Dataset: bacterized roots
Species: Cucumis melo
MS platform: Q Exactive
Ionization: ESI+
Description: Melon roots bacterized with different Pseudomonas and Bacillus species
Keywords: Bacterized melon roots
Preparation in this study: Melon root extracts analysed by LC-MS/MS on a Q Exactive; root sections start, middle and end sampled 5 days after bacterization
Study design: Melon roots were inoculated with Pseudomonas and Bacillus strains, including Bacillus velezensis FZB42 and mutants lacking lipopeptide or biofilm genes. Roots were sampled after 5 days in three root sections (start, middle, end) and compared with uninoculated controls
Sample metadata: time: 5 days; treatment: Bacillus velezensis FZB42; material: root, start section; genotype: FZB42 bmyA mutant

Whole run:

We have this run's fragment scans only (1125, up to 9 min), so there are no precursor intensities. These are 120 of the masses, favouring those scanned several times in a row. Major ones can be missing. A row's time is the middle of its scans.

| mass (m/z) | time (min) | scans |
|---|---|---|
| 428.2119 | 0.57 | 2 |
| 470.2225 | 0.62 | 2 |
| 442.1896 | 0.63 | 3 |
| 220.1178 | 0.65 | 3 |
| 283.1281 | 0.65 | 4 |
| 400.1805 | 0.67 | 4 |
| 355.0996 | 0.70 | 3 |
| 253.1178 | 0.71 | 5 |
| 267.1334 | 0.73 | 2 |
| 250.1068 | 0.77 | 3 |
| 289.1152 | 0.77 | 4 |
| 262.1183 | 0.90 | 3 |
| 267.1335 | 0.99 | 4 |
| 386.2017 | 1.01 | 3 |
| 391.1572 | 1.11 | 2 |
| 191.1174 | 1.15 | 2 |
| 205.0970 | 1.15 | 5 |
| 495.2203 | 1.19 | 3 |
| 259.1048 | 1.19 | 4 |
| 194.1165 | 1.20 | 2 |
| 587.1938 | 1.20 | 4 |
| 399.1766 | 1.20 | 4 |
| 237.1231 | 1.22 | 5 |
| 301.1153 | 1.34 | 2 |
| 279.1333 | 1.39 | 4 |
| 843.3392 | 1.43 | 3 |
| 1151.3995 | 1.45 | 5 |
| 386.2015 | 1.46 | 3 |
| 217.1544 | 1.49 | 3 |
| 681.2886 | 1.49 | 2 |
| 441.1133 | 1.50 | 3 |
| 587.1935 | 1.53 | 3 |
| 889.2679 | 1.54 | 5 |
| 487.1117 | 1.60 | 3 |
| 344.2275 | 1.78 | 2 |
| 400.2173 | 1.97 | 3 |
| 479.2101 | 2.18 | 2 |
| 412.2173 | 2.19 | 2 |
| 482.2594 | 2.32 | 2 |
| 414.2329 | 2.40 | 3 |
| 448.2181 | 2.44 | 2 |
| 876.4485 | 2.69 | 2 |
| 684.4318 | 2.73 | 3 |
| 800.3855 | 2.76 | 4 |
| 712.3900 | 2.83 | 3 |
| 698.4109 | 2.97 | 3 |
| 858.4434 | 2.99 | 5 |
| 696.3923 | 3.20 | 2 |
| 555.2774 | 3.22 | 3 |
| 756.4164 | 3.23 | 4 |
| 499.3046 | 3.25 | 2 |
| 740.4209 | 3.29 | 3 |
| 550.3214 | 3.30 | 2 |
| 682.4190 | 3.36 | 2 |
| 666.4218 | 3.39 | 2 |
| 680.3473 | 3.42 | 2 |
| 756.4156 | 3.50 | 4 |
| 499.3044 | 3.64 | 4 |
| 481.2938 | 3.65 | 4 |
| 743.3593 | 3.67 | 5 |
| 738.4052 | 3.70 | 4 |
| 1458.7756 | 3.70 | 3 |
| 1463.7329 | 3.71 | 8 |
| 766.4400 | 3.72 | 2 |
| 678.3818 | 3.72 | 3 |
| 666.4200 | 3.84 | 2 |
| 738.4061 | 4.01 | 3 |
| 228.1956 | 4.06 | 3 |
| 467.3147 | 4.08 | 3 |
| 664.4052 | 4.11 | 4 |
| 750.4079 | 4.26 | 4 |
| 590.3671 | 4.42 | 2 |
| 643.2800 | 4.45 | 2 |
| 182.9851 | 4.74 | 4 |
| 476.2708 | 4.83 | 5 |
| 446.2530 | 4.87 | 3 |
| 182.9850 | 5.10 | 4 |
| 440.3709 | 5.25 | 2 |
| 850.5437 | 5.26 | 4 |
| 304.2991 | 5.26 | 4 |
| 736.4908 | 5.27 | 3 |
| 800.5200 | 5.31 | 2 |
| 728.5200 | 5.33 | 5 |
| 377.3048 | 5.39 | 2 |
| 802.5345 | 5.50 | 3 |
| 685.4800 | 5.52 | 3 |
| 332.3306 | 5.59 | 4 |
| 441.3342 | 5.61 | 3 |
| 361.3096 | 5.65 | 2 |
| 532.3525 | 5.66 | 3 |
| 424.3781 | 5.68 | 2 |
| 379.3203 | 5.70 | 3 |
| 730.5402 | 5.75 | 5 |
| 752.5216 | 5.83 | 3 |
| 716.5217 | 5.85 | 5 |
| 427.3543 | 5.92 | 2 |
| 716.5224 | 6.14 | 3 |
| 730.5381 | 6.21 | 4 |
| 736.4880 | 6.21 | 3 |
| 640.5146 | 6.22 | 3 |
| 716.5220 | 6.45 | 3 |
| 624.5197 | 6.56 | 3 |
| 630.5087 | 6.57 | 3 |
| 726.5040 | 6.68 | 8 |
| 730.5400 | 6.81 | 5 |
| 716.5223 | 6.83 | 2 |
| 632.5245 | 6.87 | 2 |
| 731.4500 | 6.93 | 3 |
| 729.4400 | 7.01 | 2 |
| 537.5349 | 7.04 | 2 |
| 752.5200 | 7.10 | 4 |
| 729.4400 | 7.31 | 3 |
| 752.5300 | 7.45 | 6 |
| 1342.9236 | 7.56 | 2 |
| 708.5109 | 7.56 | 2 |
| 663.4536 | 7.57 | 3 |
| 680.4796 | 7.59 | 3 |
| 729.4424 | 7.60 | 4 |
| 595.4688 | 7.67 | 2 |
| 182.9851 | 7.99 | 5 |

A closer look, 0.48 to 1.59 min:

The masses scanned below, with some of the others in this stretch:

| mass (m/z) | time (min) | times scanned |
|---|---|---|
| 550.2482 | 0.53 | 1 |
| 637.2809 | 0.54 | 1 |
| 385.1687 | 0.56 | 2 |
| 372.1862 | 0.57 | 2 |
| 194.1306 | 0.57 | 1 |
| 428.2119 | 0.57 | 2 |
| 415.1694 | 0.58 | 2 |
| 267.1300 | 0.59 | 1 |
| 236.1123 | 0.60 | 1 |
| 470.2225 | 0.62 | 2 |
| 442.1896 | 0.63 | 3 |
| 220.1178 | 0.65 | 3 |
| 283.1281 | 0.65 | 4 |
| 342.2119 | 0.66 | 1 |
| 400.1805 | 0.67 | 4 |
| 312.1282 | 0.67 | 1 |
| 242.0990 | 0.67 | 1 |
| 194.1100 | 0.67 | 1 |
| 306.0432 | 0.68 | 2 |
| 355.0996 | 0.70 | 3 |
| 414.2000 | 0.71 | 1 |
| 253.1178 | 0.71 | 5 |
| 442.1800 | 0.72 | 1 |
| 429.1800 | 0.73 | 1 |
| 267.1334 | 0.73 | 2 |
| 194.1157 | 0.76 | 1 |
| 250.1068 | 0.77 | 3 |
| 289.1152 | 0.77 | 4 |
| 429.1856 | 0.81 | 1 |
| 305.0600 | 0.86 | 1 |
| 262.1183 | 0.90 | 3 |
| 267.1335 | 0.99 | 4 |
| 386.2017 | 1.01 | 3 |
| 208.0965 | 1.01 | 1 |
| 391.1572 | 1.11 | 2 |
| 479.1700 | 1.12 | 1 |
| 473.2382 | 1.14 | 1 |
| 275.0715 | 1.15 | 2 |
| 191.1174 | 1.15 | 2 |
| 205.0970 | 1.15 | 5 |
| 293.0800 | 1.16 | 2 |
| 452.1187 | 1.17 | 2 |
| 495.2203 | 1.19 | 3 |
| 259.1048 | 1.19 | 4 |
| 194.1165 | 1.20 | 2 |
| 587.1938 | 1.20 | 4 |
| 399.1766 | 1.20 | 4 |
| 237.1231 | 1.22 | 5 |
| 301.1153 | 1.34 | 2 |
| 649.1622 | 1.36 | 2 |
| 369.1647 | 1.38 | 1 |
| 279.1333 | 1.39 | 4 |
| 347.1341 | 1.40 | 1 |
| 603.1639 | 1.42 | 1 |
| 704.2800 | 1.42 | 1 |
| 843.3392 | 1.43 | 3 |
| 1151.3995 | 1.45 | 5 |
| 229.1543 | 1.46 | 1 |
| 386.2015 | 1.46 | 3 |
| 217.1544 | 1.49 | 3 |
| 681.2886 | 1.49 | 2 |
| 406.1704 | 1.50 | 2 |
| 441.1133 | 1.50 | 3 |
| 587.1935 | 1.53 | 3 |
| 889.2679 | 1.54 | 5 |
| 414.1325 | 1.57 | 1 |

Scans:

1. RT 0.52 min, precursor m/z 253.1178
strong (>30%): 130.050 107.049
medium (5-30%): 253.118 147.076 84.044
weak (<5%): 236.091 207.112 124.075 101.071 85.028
The ion is C12H17N2O4+. (p = 1.00)

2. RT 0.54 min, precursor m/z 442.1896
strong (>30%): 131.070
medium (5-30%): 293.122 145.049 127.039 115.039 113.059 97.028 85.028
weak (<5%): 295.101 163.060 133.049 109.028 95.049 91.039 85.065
Assigned ions: 293.122 C12H21O8+, 145.049 C6H9O4+, 131.070 C6H11O3+, 113.059 C6H9O2+, 97.028 C5H5O2+, 85.028 C4H5O2+. Likely formula C17H28O12 ([M+NH4]+, ion C17H32NO12+). (p = 0.99)

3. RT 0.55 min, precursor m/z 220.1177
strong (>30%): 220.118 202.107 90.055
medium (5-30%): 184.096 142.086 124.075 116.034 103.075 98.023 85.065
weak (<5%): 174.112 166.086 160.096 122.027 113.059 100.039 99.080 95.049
Neutral formula C9H17NO5 ([M+H]+); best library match pantothenic acid, SMILES CC(C)(CO)C(O)C(=O)NCCC(=O)O.

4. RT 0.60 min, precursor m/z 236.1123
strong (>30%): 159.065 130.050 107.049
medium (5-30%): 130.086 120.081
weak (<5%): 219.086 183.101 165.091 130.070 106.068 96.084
Peaks explained: 159.065 C7H11O4+, 107.049 C7H7O+. The ion is C9H18NO6+. (p = 1.00)

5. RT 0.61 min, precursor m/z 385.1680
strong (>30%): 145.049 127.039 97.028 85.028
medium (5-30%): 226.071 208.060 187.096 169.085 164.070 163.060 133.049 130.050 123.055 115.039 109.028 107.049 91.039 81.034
Likely formula C15H28O11 ([M+H]+, ion C15H29O11+). (p = 0.73)

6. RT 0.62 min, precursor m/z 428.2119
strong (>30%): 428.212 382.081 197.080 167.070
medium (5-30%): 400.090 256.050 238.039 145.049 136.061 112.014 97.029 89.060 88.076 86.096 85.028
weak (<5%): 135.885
Low-mass fragments fit 145.049 C6H9O4+, 97.029 C5H5O2+, 89.060 C4H9O2+, 88.076 C4H10NO+, 86.096 C5H12N+. Commonly read as 89.060 (polyethylene glycol unit), 86.096 (leucine or isoleucine immonium), though other structures fit.

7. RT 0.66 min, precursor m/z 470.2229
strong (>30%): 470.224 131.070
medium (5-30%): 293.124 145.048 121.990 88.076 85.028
Likely formula C19H32O12 ([M+NH4]+, ion C19H36NO12+). (p = 0.72)

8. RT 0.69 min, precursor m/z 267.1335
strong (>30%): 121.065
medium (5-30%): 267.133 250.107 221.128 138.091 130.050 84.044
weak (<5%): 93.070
Mass differences fit NH3 to 250.107, C5H7NO3 to 138.091. Assigned ions: 250.107 C13H16NO4+, 138.091 C8H12NO+, 130.050 C5H8NO3+, 121.065 C8H9O+. [M+H]+ of C13H18N2O4, probably gamma-glutamyltyramine, NC(CCC(=O)NCCc1ccc(O)cc1)C(=O)O. (p = 0.72).
Candidates for C13H18N2O4 [M+H]+, with the chance of each: 0.72 gamma-glutamyltyramine, NC(CCC(=O)NCCc1ccc(O)cc1)C(=O)O; 0.03 NC(=O)CCC(NCCc1ccc(O)cc1)C(=O)O; 0.25 none of these

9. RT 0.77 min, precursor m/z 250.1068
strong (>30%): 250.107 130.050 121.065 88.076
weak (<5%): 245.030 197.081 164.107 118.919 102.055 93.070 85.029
Elutes with scan 8, and the two masses fit one molecule, C13H18N2O4, as [M+H]+ there and [M+H-NH3]+ here. So this ion is probably C13H16NO4+.

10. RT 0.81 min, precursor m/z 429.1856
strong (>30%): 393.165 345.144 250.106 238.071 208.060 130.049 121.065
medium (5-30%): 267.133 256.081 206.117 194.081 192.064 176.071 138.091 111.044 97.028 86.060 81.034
Assigned product ions: 393.165 C19H25N2O7+, 345.144 C18H21N2O5+, 250.106 C13H16NO4+, 208.060 C10H10NO4+, 130.049 C5H8NO3+, 121.065 C8H9O+. Likely formula C19H28N2O9 ([M+H]+, ion C19H29N2O9+). (p = 0.97)

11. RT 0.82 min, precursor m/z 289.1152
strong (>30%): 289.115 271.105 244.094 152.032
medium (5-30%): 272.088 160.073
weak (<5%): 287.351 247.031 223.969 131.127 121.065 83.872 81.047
Elutes with scan 8, and the two masses fit one molecule, C13H18N2O4, as [M+H]+ there and [M+Na]+ here. So this ion is probably C13H18N2NaO4+.
Candidates for C13H18N2O4 [M+Na]+, with the chance of each: 0.16 gamma-glutamyltyramine, NC(CCC(=O)NCCc1ccc(O)cc1)C(=O)O; 0.04 N5-(4-methoxybenzyl)glutamine, COc1ccc(CNC(=O)CCC(N)C(=O)O)cc1; 0.80 none of these

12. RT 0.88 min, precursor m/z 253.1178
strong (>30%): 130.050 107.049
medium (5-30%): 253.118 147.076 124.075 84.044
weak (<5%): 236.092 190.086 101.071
Likely formula C12H16N2O4 ([M+H]+, ion C12H17N2O4+). (p = 0.99).
Candidates for C12H16N2O4 [M+H]+, with the chance of each: 0.42 NC(CCC(=O)NCc1ccc(O)cc1)C(=O)O; 0.07 NC(CCC(=O)NCc1ccccc1O)C(=O)O; 0.51 none of these

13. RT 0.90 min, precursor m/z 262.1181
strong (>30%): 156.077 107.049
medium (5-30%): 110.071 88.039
Assigned product ions: 156.077 C6H10N3O2+, 110.071 C5H8N3+, 107.049 C7H7O+, 88.039 C3H6NO2+. Likely formula C13H15N3O3 ([M+H]+, ion C13H16N3O3+). (p = 0.99)

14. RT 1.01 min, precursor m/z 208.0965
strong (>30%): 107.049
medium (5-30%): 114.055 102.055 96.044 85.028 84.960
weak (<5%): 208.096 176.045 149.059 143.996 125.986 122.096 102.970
Assigned product ions: 114.055 C5H8NO2+, 107.049 C7H7O+. Likely formula C11H13NO3 ([M+H]+, ion C11H14NO3+). (p = 0.90).
Candidates for C11H13NO3 [M+H]+, with the chance of each: 0.19 N-[(4-hydroxyphenyl)methyl]-3-oxobutanamide, CC(=O)CC(=O)NCc1ccc(O)cc1; 0.81 none of these

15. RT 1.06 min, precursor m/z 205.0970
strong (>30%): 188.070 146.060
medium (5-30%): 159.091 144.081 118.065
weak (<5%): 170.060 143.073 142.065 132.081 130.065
The precursor loses H3N (ammonia) to 188.070. Neutral formula C11H12N2O2 ([M+H]+); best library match Tryptophan, SMILES NC(Cc1c[nH]c2ccccc12)C(=O)O. Could also be O=C(O)CNCc1c[nH]c2ccccc12.

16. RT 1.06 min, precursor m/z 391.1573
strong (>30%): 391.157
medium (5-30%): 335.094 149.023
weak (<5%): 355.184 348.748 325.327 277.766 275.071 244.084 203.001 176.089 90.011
Likely formula C15H28O10 ([M+Na]+, ion C15H28NaO10+). This ion alone may not settle the call. (p = 0.92)

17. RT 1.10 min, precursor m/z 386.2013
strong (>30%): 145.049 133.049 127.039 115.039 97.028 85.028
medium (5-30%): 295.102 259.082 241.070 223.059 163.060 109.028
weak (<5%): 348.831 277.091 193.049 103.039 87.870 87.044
Fragments: 145.049 C6H9O4+, 133.049 C5H9O4+, 97.028 C5H5O2+, 85.028 C4H5O2+. Likely formula C15H28O10 ([M+NH4]+, ion C15H32NO10+). (p = 1.00).
Candidates for C15H28O10 [M+NH4]+, with the chance of each: 0.07 CCCCOC1OC(COC2OCC(O)C(O)C2O)C(O)C(O)C1O (in silico); 0.05 CCC(C)OC1OC(COC2OCC(O)C(O)C2O)C(O)C(O)C1O (in silico); 0.04 CC(C)COC1OC(COC2OCC(O)C(O)C2O)C(O)C(O)C1O (in silico); 0.84 none of these

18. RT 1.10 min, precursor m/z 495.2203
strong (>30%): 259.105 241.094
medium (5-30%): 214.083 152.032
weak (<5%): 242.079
The ion is C24H32N4NaO6+. (p = 0.97) Class: Carboxylic acids and derivatives.

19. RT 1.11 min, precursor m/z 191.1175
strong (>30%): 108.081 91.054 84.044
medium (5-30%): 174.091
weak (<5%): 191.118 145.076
Assigned ions: 174.091 C11H12NO+, 108.081 C7H10N+, 91.054 C7H7+, 84.044 C4H6NO+. Likely formula C11H14N2O ([M+H]+, ion C11H15N2O+). (p = 0.98)

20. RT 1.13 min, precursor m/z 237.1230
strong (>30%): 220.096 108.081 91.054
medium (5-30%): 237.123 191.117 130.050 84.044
Fragment formulas: 220.096 C12H14NO3+, 108.081 C7H10N+, 91.054 C7H7+. The ion is C12H17N2O3+. (p = 1.00) Class: Carboxylic acids and derivatives.

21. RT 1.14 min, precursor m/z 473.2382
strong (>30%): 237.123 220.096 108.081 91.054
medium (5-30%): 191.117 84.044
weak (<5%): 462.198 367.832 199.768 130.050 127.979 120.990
The ion is C24H33N4O6+. (p = 0.99) Class: Carboxylic acids and derivatives.

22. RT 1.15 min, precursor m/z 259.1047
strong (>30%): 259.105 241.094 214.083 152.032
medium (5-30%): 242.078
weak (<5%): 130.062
Fragments: 241.094 C12H14N2NaO2+, 214.083 C11H13NNaO2+, 152.032 C5H7NNaO3+. Likely formula C12H16N2O3 ([M+Na]+, ion C12H16N2NaO3+). (p = 0.99). Class: Carboxylic acids and derivatives.
Candidates for C12H16N2O3 [M+Na]+, with the chance of each: 0.13 2-amino-5-(benzylamino)-5-oxopentanoic acid, NC(CCC(=O)NCc1ccccc1)C(=O)O (in silico); 0.12 2-amino-5-(4-methylanilino)-5-oxopentanoic acid, Cc1ccc(NC(=O)CCC(N)C(=O)O)cc1; 0.75 none of these

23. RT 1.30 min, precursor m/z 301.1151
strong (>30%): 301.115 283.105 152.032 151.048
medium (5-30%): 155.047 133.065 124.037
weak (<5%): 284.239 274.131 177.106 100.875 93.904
Assigned product ions: 283.105 C14H16N2NaO3+, 152.032 C5H7NNaO3+, 151.048 C5H8N2NaO2+, 133.065 C9H9O+. Likely formula C14H18N2O4 ([M+Na]+, ion C14H18N2NaO4+). (p = 0.95). Class: Carboxylic acids and derivatives.
Candidates for C14H18N2O4 [M+Na]+, with the chance of each: 0.09 NC(=O)CCC(NCC=Cc1ccc(O)cc1)C(=O)O (in silico); 0.04 NC(CCC(=O)NC1c2ccccc2CC1O)C(=O)O (in silico); 0.87 none of these

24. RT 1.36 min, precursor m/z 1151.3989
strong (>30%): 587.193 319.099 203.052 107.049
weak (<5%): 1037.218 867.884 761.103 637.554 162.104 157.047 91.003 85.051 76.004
The ion is C48H72NaO30+. (p = 0.95)

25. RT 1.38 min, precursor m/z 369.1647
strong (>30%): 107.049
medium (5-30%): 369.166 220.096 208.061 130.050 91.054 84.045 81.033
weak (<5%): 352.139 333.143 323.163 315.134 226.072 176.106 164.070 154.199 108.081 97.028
Likely formula C17H24N2O7 ([M+H]+, ion C17H25N2O7+). (p = 0.86)

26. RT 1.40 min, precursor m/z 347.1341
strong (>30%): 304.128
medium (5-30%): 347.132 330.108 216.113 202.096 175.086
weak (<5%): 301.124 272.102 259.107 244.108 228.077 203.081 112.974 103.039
Assigned product ions: 330.108 C16H16N3O5+, 304.128 C15H18N3O4+, 216.113 C12H14N3O+, 202.096 C11H12N3O+. The ion is C16H19N4O5+. (p = 0.99)

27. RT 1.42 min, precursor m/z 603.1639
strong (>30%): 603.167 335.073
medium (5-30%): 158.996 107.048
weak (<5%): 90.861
Assigned ions: 335.073 C14H16NaO8+, 107.048 C7H7O+. Likely formula C27H32O14 ([M+Na]+, ion C27H32NaO14+). (p = 0.98)

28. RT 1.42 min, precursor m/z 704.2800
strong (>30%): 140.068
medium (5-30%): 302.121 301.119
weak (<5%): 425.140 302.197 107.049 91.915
Formula candidates: C33H48NNaO12P+, score 0.13.

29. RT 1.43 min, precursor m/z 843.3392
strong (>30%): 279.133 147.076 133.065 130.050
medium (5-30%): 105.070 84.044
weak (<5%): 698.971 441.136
Low-mass fragments fit 147.076 C5H11N2O3+, 130.050 C5H8NO3+, 105.070 C8H9+, 84.044 C4H6NO+.

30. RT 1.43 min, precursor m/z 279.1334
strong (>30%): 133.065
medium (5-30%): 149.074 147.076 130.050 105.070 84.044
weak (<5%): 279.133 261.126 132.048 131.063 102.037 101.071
Elutes with scan 23, and the two masses fit one molecule, C14H18N2O4, as [M+Na]+ there and [M+H]+ here. That would make the ion C14H19N2O4+.

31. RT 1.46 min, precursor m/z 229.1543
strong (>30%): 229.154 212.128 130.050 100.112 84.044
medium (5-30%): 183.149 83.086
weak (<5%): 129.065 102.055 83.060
Assigned ions: 212.128 C11H18NO3+, 130.050 C5H8NO3+, 100.112 C6H14N+. Likely formula C11H20N2O3 ([M+H]+, ion C11H21N2O3+). (p = 0.99).
Candidates for C11H20N2O3 [M+H]+, with the chance of each: 0.49 2-amino-5-(cyclohexylamino)-5-oxopentanoic acid, NC(CCC(=O)NC1CCCCC1)C(=O)O; 0.51 none of these

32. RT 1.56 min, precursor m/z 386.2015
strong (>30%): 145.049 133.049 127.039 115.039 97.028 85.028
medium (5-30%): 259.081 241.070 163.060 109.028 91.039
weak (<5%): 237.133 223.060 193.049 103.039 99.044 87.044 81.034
Assigned ions: 145.049 C6H9O4+, 97.028 C5H5O2+, 85.028 C4H5O2+. Likely formula C15H28O10 ([M+NH4]+, ion C15H32NO10+). (p = 1.00).
Candidates for C15H28O10 [M+NH4]+, with the chance of each: 0.07 CCCCOC1OC(COC2OCC(O)C(O)C2O)C(O)C(O)C1O (in silico); 0.05 CCC(C)OC1OC(COC2OCC(O)C(O)C2O)C(O)C(O)C1O (in silico); 0.04 CC(C)COC1OC(COC2OCC(O)C(O)C2O)C(O)C(O)C1O (in silico); 0.84 none of these

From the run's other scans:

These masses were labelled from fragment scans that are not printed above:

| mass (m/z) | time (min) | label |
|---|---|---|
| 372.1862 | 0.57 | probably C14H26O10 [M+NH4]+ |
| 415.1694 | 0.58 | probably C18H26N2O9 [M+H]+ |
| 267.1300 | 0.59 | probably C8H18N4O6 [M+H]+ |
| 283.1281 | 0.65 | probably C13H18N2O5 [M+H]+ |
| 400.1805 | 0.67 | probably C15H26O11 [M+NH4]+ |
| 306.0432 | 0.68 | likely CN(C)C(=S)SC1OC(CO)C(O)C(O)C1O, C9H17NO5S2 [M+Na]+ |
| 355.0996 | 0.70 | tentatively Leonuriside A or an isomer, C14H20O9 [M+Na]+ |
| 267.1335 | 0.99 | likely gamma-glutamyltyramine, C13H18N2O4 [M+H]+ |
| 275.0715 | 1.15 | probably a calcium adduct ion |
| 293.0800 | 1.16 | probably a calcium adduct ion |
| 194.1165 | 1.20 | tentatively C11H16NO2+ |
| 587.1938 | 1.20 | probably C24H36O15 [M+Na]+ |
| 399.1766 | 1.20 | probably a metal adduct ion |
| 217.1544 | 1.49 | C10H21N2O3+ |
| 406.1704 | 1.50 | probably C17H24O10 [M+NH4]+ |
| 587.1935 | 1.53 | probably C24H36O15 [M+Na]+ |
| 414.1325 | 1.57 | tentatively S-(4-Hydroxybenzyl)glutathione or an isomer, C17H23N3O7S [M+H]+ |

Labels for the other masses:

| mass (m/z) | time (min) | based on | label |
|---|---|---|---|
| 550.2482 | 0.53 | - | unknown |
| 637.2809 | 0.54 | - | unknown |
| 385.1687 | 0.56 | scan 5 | probably C15H28O11 [M+H]+ |
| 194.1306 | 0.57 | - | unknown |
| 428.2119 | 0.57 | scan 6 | unknown |
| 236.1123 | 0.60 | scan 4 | C9H18NO6+ |
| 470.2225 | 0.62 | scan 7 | probably C19H32O12 [M+NH4]+ |
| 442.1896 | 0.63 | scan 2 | probably C17H28O12 [M+NH4]+ |
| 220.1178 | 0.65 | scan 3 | putatively pantothenic acid, C9H17NO5 [M+H]+ |
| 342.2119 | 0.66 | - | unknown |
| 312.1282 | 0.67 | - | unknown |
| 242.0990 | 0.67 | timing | probably [M+Na]+ of the molecule that gives 220.1178 (putatively pantothenic acid) |
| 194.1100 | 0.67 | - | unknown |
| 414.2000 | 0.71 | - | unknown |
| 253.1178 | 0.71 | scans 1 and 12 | probably C12H16N2O4 [M+H]+ |
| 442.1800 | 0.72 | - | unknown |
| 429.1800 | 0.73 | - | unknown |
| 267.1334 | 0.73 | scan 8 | likely gamma-glutamyltyramine, C13H18N2O4 [M+H]+ |
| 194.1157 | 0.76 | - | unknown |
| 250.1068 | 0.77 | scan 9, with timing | probably [M+H-NH3]+ of the molecule that gives 267.1334 (likely gamma-glutamyltyramine) |
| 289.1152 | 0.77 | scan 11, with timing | probably [M+Na]+ of the molecule that gives 267.1334 (likely gamma-glutamyltyramine) |
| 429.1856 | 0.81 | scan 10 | probably C19H28N2O9 [M+H]+ |
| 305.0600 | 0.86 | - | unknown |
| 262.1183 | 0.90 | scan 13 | probably C13H15N3O3 [M+H]+ |
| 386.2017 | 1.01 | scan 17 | probably C15H28O10 [M+NH4]+ |
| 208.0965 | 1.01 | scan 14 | probably C11H13NO3 [M+H]+ |
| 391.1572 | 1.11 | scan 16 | probably C15H28O10 [M+Na]+ |
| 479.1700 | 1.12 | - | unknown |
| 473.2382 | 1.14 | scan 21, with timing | probably [2M+H]+ of the molecule that gives 259.1048 (C12H16N2O3) |
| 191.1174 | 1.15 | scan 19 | probably C11H14N2O [M+H]+ |
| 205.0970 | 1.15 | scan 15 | putatively Tryptophan or an isomer, C11H12N2O2 [M+H]+ |
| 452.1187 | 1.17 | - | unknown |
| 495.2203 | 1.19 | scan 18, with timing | probably [2M+Na]+ of the molecule that gives 259.1048 (C12H16N2O3) |
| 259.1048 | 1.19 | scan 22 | probably C12H16N2O3 [M+Na]+ |
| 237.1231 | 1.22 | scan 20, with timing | probably [M+H]+ of the molecule that gives 259.1048 (C12H16N2O3) |
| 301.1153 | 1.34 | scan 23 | probably C14H18N2O4 [M+Na]+ |
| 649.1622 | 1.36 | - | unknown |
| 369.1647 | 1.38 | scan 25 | probably C17H24N2O7 [M+H]+ |
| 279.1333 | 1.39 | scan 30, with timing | probably [M+H]+ of the molecule that gives 301.1153 (C14H18N2O4) |
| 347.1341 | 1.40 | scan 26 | C16H19N4O5+ |
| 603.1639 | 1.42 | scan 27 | probably C27H32O14 [M+Na]+ |
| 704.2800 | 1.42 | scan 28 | unknown |
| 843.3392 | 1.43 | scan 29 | unknown |
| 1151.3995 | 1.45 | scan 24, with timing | probably [2M+Na]+ of the molecule that gives 587.1935 (C24H36O15) |
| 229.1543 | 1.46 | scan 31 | probably C11H20N2O3 [M+H]+ |
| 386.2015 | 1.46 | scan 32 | probably C15H28O10 [M+NH4]+ |
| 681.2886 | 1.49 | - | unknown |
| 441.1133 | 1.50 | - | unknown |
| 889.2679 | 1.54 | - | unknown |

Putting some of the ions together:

- At 0.65 min, 2 masses probably come from one molecule, putatively pantothenic acid (C9H17NO5): 220.1178 [M+H]+ and 242.0990 [M+Na]+.
- At 0.73 min, 3 masses probably come from one molecule, likely gamma-glutamyltyramine (C13H18N2O4): 267.1334 [M+H]+, 289.1152 [M+Na]+ and 250.1068 [M+H-NH3]+.
- At 1.19 min, 4 masses probably come from one molecule, C12H16N2O3: 259.1048 [M+Na]+, 237.1231 [M+H]+, 473.2382 [2M+H]+ and 495.2203 [2M+Na]+.
- At 1.34 min, 2 masses probably come from one molecule, C14H18N2O4: 301.1153 [M+Na]+ and 279.1333 [M+H]+.
- At 1.53 min, 2 masses probably come from one molecule, C24H36O15: 587.1935 [M+Na]+ and 1151.3995 [2M+Na]+.